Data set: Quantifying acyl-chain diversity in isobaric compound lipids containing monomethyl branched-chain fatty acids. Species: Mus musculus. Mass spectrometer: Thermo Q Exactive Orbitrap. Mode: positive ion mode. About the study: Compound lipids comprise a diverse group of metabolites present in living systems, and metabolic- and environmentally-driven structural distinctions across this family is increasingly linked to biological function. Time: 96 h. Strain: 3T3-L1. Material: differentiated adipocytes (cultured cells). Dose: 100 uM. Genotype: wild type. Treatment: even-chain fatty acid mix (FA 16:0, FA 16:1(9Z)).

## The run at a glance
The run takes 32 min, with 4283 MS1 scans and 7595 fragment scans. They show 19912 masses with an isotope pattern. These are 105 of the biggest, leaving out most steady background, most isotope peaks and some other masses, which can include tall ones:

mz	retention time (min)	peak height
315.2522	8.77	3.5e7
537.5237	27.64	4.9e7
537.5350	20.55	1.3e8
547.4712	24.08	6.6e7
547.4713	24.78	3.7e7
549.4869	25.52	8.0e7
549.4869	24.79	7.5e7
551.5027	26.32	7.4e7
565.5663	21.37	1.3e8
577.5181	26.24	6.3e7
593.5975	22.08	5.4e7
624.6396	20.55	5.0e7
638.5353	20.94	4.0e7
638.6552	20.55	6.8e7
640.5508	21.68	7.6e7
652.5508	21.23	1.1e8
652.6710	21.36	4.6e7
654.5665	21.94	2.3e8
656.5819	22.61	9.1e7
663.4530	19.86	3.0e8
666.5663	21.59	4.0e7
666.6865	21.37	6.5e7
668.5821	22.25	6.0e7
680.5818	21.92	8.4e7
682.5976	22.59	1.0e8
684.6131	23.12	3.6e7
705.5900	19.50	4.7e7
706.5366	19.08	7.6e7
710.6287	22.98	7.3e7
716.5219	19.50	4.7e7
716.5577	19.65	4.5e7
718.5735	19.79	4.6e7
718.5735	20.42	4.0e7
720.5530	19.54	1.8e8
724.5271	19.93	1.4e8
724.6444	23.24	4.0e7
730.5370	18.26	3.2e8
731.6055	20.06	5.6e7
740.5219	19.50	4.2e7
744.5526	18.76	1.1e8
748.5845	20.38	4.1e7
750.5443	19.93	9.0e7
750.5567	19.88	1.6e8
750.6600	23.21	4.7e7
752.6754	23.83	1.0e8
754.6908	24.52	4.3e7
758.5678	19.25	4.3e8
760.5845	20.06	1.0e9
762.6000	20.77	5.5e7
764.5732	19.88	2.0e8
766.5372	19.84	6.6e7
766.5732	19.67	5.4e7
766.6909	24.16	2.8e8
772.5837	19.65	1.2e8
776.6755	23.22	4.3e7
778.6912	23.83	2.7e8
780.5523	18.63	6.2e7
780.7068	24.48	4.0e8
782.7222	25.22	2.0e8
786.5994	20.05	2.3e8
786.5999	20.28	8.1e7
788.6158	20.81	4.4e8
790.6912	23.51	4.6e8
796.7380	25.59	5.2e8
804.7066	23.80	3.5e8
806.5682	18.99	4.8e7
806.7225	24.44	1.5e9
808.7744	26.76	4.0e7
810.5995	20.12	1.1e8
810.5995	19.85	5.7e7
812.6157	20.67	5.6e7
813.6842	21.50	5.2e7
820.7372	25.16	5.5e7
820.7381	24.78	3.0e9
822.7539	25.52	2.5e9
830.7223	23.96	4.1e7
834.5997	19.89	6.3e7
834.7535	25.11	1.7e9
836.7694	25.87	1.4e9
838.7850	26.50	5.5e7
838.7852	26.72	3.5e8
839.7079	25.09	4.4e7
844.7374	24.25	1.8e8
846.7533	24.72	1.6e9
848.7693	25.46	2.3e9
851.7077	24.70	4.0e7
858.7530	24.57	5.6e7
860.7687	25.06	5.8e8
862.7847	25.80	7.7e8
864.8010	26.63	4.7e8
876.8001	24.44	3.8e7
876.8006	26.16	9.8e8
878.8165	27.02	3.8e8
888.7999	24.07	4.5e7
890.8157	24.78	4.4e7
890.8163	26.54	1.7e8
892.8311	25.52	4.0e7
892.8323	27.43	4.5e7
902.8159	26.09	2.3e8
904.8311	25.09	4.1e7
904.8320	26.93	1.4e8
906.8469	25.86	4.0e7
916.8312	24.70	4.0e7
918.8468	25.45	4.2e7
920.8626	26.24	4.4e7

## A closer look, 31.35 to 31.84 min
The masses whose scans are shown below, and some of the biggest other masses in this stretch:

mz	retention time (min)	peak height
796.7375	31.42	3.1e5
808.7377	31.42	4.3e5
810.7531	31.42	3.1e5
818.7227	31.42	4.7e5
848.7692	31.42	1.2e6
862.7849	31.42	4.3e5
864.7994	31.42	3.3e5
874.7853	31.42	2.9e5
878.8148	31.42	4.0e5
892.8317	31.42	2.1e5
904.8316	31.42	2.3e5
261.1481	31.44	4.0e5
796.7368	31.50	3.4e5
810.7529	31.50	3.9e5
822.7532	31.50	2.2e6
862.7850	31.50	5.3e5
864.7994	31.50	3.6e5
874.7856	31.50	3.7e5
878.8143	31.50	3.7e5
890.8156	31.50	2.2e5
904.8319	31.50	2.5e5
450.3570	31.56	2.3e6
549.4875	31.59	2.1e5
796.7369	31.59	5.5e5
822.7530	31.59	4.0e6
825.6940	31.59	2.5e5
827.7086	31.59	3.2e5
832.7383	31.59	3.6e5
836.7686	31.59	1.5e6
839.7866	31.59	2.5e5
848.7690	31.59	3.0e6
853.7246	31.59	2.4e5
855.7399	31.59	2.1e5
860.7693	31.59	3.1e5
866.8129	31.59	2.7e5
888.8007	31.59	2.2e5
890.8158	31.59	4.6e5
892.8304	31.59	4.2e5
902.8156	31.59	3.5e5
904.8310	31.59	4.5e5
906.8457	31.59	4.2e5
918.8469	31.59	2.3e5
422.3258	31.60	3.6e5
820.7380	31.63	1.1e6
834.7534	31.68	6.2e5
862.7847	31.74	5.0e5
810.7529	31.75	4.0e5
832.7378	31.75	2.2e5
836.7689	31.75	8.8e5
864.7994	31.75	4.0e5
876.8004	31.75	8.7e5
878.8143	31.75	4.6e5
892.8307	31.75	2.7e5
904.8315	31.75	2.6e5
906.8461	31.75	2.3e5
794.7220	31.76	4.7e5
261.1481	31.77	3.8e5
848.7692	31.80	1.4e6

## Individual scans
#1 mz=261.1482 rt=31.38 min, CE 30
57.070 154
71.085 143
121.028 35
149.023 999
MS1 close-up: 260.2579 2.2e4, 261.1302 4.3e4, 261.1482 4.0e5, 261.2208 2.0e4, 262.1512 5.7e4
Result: The ion is C16H21O3+. (p = 1.00). Class: Benzene and substituted derivatives.
Assigned peaks:
m/z 57.070 C4H9+
m/z 71.085 C5H11+ (loss of C11H10O3)
m/z 149.023 C8H5O3+ (loss of C8H16)

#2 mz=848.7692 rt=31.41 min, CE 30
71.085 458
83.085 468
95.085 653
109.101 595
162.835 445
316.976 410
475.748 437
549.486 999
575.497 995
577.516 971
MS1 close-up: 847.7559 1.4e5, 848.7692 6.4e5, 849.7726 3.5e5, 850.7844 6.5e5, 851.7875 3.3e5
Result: C53H102NO6+; most likely C53H98O6 as [M+NH4]+. No structure assigned. (p = 1.00). Class: Glycerolipids.
Assigned peaks:
m/z 71.085 C5H11+
m/z 83.085 C6H11+
m/z 95.085 C7H11+
m/z 109.101 C8H13+
m/z 549.486 C35H65O4+
m/z 577.516 C37H69O4+

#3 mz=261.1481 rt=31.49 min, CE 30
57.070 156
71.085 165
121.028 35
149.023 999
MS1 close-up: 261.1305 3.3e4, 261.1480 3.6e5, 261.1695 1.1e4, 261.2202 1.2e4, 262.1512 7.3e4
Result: The ion is C16H21O3+. (p = 1.00). Class: Benzene and substituted derivatives.
Assigned peaks:
m/z 57.070 C4H9+
m/z 71.085 C5H11+ (loss of C11H10O3)
m/z 149.023 C8H5O3+ (loss of C8H16)

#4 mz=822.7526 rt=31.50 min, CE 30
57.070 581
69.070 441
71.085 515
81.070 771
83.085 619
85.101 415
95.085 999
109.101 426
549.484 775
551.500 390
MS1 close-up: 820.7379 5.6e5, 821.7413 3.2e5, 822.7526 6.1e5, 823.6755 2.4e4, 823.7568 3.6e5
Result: [M+NH4]+ of TG 48:1, C51H96O6 (rule-based lipid annotation).
Assigned peaks:
m/z 57.070 C4H9+
m/z 69.070 C5H9+
m/z 71.085 C5H11+
m/z 81.070 C6H9+
m/z 83.085 C6H11+
m/z 85.101 C6H13+
m/z 95.085 C7H11+
m/z 109.101 C8H13+
m/z 551.500 C35H67O4+

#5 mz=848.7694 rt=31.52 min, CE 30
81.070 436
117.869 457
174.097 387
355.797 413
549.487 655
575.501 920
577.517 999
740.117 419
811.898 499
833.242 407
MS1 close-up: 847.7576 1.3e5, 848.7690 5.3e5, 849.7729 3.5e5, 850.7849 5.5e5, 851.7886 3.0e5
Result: [M+NH4]+ of TG 50:2, C53H98O6 (rule-based lipid annotation). Only the total of carbons and double bonds is known.
Assigned peaks:
m/z 81.070 C6H9+
m/z 549.487 C35H65O4+
m/z 575.501 C37H67O4+
m/z 577.517 C37H69O4+

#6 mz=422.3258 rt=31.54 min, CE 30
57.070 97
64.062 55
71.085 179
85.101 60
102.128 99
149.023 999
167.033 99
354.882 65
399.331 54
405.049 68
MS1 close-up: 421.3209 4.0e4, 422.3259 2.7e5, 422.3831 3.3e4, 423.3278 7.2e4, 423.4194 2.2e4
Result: C25H44NO4+; most likely C25H40O4 as [M+NH4]+. No structure assigned. (p = 0.91). Class: Benzene and substituted derivatives.
Assigned peaks:
m/z 57.070 C4H9+
m/z 71.085 C5H11+
m/z 85.101 C6H13+
m/z 149.023 C8H5O3+
m/z 167.033 C8H7O4+

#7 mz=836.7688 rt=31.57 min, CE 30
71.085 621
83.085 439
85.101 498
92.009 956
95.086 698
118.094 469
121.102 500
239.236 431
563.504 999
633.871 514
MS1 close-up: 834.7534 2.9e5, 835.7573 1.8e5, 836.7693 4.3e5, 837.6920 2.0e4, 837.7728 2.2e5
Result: C52H102NO6+; most likely C52H98O6 as [M+NH4]+. No structure assigned. (p = 1.00). Class: Glycerolipids.
Assigned peaks:
m/z 71.085 C5H11+
m/z 83.085 C6H11+
m/z 85.101 C6H13+
m/z 95.086 C7H11+
m/z 121.102 C9H13+
m/z 239.236 C16H31O+
m/z 563.504 C36H67O4+

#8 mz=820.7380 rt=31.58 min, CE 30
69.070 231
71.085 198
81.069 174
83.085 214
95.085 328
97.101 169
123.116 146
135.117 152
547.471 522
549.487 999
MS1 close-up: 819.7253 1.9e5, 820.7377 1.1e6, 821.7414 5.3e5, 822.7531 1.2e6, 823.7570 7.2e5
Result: [M+NH4]+ of TG 48:2, C51H94O6 (rule-based lipid annotation).
Assigned peaks:
m/z 69.070 C5H9+
m/z 71.085 C5H11+
m/z 81.069 C6H9+
m/z 83.085 C6H11+
m/z 95.085 C7H11+
m/z 97.101 C7H13+
m/z 123.116 C9H15+
m/z 135.117 C10H15+
m/z 547.471 C35H63O4+
m/z 549.487 C35H65O4+

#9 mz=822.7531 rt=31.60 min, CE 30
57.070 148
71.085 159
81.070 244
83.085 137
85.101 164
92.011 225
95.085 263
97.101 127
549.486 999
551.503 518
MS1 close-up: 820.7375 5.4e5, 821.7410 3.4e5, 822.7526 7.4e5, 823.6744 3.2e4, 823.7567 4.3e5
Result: Lipid: TG 48:1 (C51H96O6, [M+NH4]+). Sum composition; the individual chains are not resolved.
Assigned peaks:
m/z 57.070 C4H9+
m/z 71.085 C5H11+
m/z 81.070 C6H9+
m/z 83.085 C6H11+
m/z 85.101 C6H13+
m/z 95.085 C7H11+
m/z 97.101 C7H13+
m/z 549.486 C35H65O4+
m/z 551.503 C35H67O4+

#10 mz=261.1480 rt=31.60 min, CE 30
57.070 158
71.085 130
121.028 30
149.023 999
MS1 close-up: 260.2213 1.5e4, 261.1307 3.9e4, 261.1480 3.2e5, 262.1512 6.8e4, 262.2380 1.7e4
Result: The ion is C16H21O3+. (p = 1.00). Class: Benzene and substituted derivatives.
Assigned peaks:
m/z 57.070 C4H9+
m/z 71.085 C5H11+ (loss of C11H10O3)
m/z 149.023 C8H5O3+ (loss of C8H16)

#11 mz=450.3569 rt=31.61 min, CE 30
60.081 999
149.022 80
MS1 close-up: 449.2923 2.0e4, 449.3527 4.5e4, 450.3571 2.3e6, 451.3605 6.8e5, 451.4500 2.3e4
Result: The ion is C27H48NO4+. (p = 0.97).
Assigned peaks:
m/z 60.081 C3H10N+
m/z 149.022 C8H5O3+

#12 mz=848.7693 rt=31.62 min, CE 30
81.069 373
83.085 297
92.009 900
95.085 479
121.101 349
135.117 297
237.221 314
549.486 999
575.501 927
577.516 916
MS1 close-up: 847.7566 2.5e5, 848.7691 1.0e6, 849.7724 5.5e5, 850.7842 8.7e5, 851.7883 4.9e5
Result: triacylglycerol; TG 50:2; C53H98O6; [M+NH4]+.
Assigned peaks:
m/z 81.069 C6H9+
m/z 83.085 C6H11+
m/z 95.085 C7H11+
m/z 121.101 C9H13+
m/z 135.117 C10H15+
m/z 237.221 C16H29O+
m/z 549.486 C35H65O4+
m/z 575.501 C37H67O4+
m/z 577.516 C37H69O4+

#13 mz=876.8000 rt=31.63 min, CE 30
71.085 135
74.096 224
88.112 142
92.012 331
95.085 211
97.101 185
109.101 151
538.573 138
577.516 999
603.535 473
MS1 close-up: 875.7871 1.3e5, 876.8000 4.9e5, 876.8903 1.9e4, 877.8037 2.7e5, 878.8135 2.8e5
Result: The ion is C55H106NO6+. (p = 1.00). Class: Glycerolipids.
Assigned peaks:
m/z 71.085 C5H11+
m/z 95.085 C7H11+
m/z 97.101 C7H13+
m/z 109.101 C8H13+
m/z 577.516 C37H69O4+
m/z 603.535 C39H71O4+

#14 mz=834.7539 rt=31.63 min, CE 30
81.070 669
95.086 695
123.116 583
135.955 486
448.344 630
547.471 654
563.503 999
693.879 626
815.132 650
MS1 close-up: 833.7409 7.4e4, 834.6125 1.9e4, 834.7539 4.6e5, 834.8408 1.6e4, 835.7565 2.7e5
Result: Level 3: TG 49:2 | C52H96O6 | [M+NH4]+.
Assigned peaks:
m/z 81.070 C6H9+
m/z 95.086 C7H11+
m/z 123.116 C9H15+
m/z 547.471 C35H63O4+
m/z 563.503 C36H67O4+

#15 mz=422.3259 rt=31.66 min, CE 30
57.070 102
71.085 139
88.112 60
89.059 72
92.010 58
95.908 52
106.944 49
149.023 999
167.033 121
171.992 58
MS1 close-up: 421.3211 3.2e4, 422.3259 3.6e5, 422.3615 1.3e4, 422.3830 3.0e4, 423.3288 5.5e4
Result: C25H44NO4+; most likely C25H40O4 as [M+NH4]+. No structure assigned. (p = 0.92). Class: Benzene and substituted derivatives.
Assigned peaks:
m/z 57.070 C4H9+
m/z 71.085 C5H11+
m/z 149.023 C8H5O3+
m/z 167.033 C8H7O4+

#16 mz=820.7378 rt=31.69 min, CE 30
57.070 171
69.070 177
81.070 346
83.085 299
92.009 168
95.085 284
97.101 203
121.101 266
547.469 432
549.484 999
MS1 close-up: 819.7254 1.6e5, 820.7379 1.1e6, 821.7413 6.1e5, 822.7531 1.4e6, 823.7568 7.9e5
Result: [M+NH4]+ of TG 48:2, C51H94O6 (rule-based lipid annotation).
Assigned peaks:
m/z 57.070 C4H9+
m/z 69.070 C5H9+
m/z 81.070 C6H9+
m/z 83.085 C6H11+
m/z 95.085 C7H11+
m/z 97.101 C7H13+
m/z 121.101 C9H13+
m/z 547.469 C35H63O4+
m/z 549.484 C35H65O4+

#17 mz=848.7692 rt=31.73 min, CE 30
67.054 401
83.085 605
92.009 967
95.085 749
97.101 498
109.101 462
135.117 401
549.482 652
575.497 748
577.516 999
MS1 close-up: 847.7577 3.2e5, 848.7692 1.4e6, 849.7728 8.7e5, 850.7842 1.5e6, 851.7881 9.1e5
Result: Ion formula probably C53H102NO6+.
Assigned peaks:
m/z 67.054 C5H7+
m/z 83.085 C6H11+
m/z 95.085 C7H11+
m/z 97.101 C7H13+
m/z 109.101 C8H13+
m/z 135.117 C10H15+
m/z 577.516 C37H69O4+

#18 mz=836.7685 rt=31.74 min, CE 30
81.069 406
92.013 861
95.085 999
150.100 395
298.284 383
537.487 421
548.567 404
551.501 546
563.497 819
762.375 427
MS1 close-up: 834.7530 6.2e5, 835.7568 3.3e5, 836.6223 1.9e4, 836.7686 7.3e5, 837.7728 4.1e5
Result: The ion is C52H102NO6+.

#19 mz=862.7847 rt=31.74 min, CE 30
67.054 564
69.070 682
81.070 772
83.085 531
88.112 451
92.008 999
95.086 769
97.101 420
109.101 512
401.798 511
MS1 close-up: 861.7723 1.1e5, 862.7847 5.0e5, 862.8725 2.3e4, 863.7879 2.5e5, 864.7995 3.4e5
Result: Ion formula probably C54H104NO6+. (p = 0.67).
Assigned peaks:
m/z 67.054 C5H7+
m/z 69.070 C5H9+
m/z 81.070 C6H9+
m/z 83.085 C6H11+
m/z 95.086 C7H11+
m/z 97.101 C7H13+
m/z 109.101 C8H13+

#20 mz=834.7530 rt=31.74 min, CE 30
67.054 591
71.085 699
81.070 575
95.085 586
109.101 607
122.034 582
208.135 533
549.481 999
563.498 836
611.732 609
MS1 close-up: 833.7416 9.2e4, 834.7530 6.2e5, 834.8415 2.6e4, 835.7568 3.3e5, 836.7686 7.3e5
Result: Ion formula probably C52H100NO6+.

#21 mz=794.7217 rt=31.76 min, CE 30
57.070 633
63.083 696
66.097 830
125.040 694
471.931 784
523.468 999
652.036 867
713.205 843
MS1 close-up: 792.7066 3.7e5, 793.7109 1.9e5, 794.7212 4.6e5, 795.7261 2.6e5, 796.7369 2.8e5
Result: Ion formula probably C49H96NO6+. Much of the strong signal is not assigned to this ion.

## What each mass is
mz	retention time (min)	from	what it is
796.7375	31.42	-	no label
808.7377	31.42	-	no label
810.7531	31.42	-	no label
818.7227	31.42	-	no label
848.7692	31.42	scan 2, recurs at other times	probably C53H98O6 [M+NH4]+ (perhaps background, or a peak's tail)
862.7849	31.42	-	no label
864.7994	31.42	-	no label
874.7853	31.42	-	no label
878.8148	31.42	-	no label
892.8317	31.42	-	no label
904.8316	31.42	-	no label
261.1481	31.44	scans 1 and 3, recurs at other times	C16H21O3+ (perhaps background, or a peak's tail)
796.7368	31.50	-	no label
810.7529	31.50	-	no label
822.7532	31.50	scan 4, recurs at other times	TG 48:1, C51H96O6 [M+NH4]+ (perhaps background, or a peak's tail)
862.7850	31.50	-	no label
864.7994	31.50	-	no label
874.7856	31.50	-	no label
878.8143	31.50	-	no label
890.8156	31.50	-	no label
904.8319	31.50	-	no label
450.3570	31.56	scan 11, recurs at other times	C27H48NO4+ (perhaps background, or a peak's tail)
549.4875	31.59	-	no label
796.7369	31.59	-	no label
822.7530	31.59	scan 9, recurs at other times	TG 48:1, C51H96O6 [M+NH4]+ (perhaps background, or a peak's tail)
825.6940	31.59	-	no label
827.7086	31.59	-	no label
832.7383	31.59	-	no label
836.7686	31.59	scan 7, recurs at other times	probably C52H98O6 [M+NH4]+ (perhaps background, or a peak's tail)
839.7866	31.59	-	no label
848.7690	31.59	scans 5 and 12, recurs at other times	TG 50:2, C53H98O6 [M+NH4]+ (perhaps background, or a peak's tail)
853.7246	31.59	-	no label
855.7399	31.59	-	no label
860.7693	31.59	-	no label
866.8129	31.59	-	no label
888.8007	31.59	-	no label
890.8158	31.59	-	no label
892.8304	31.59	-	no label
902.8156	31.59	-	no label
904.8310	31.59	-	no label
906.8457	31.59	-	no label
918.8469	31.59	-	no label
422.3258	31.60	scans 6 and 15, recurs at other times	probably C25H40O4 [M+NH4]+ (perhaps background, or a peak's tail)
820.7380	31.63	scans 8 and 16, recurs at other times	TG 48:2, C51H94O6 [M+NH4]+ (perhaps background, or a peak's tail)
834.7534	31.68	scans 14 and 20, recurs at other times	TG 49:2, C52H96O6 [M+NH4]+ (perhaps background, or a peak's tail)
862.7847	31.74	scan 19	tentatively C54H104NO6+
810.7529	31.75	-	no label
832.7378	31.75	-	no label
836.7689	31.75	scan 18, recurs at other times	probably C52H102NO6+ (perhaps background, or a peak's tail)
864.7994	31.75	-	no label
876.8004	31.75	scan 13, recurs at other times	C55H106NO6+ (perhaps background, or a peak's tail)
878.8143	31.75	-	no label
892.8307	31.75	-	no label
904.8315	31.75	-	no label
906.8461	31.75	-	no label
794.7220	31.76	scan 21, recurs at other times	tentatively C49H96NO6+ (the spectrum may be mixed) (perhaps background, or a peak's tail)
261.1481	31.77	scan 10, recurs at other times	C16H21O3+ (perhaps background, or a peak's tail)
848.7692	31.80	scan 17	tentatively C53H102NO6+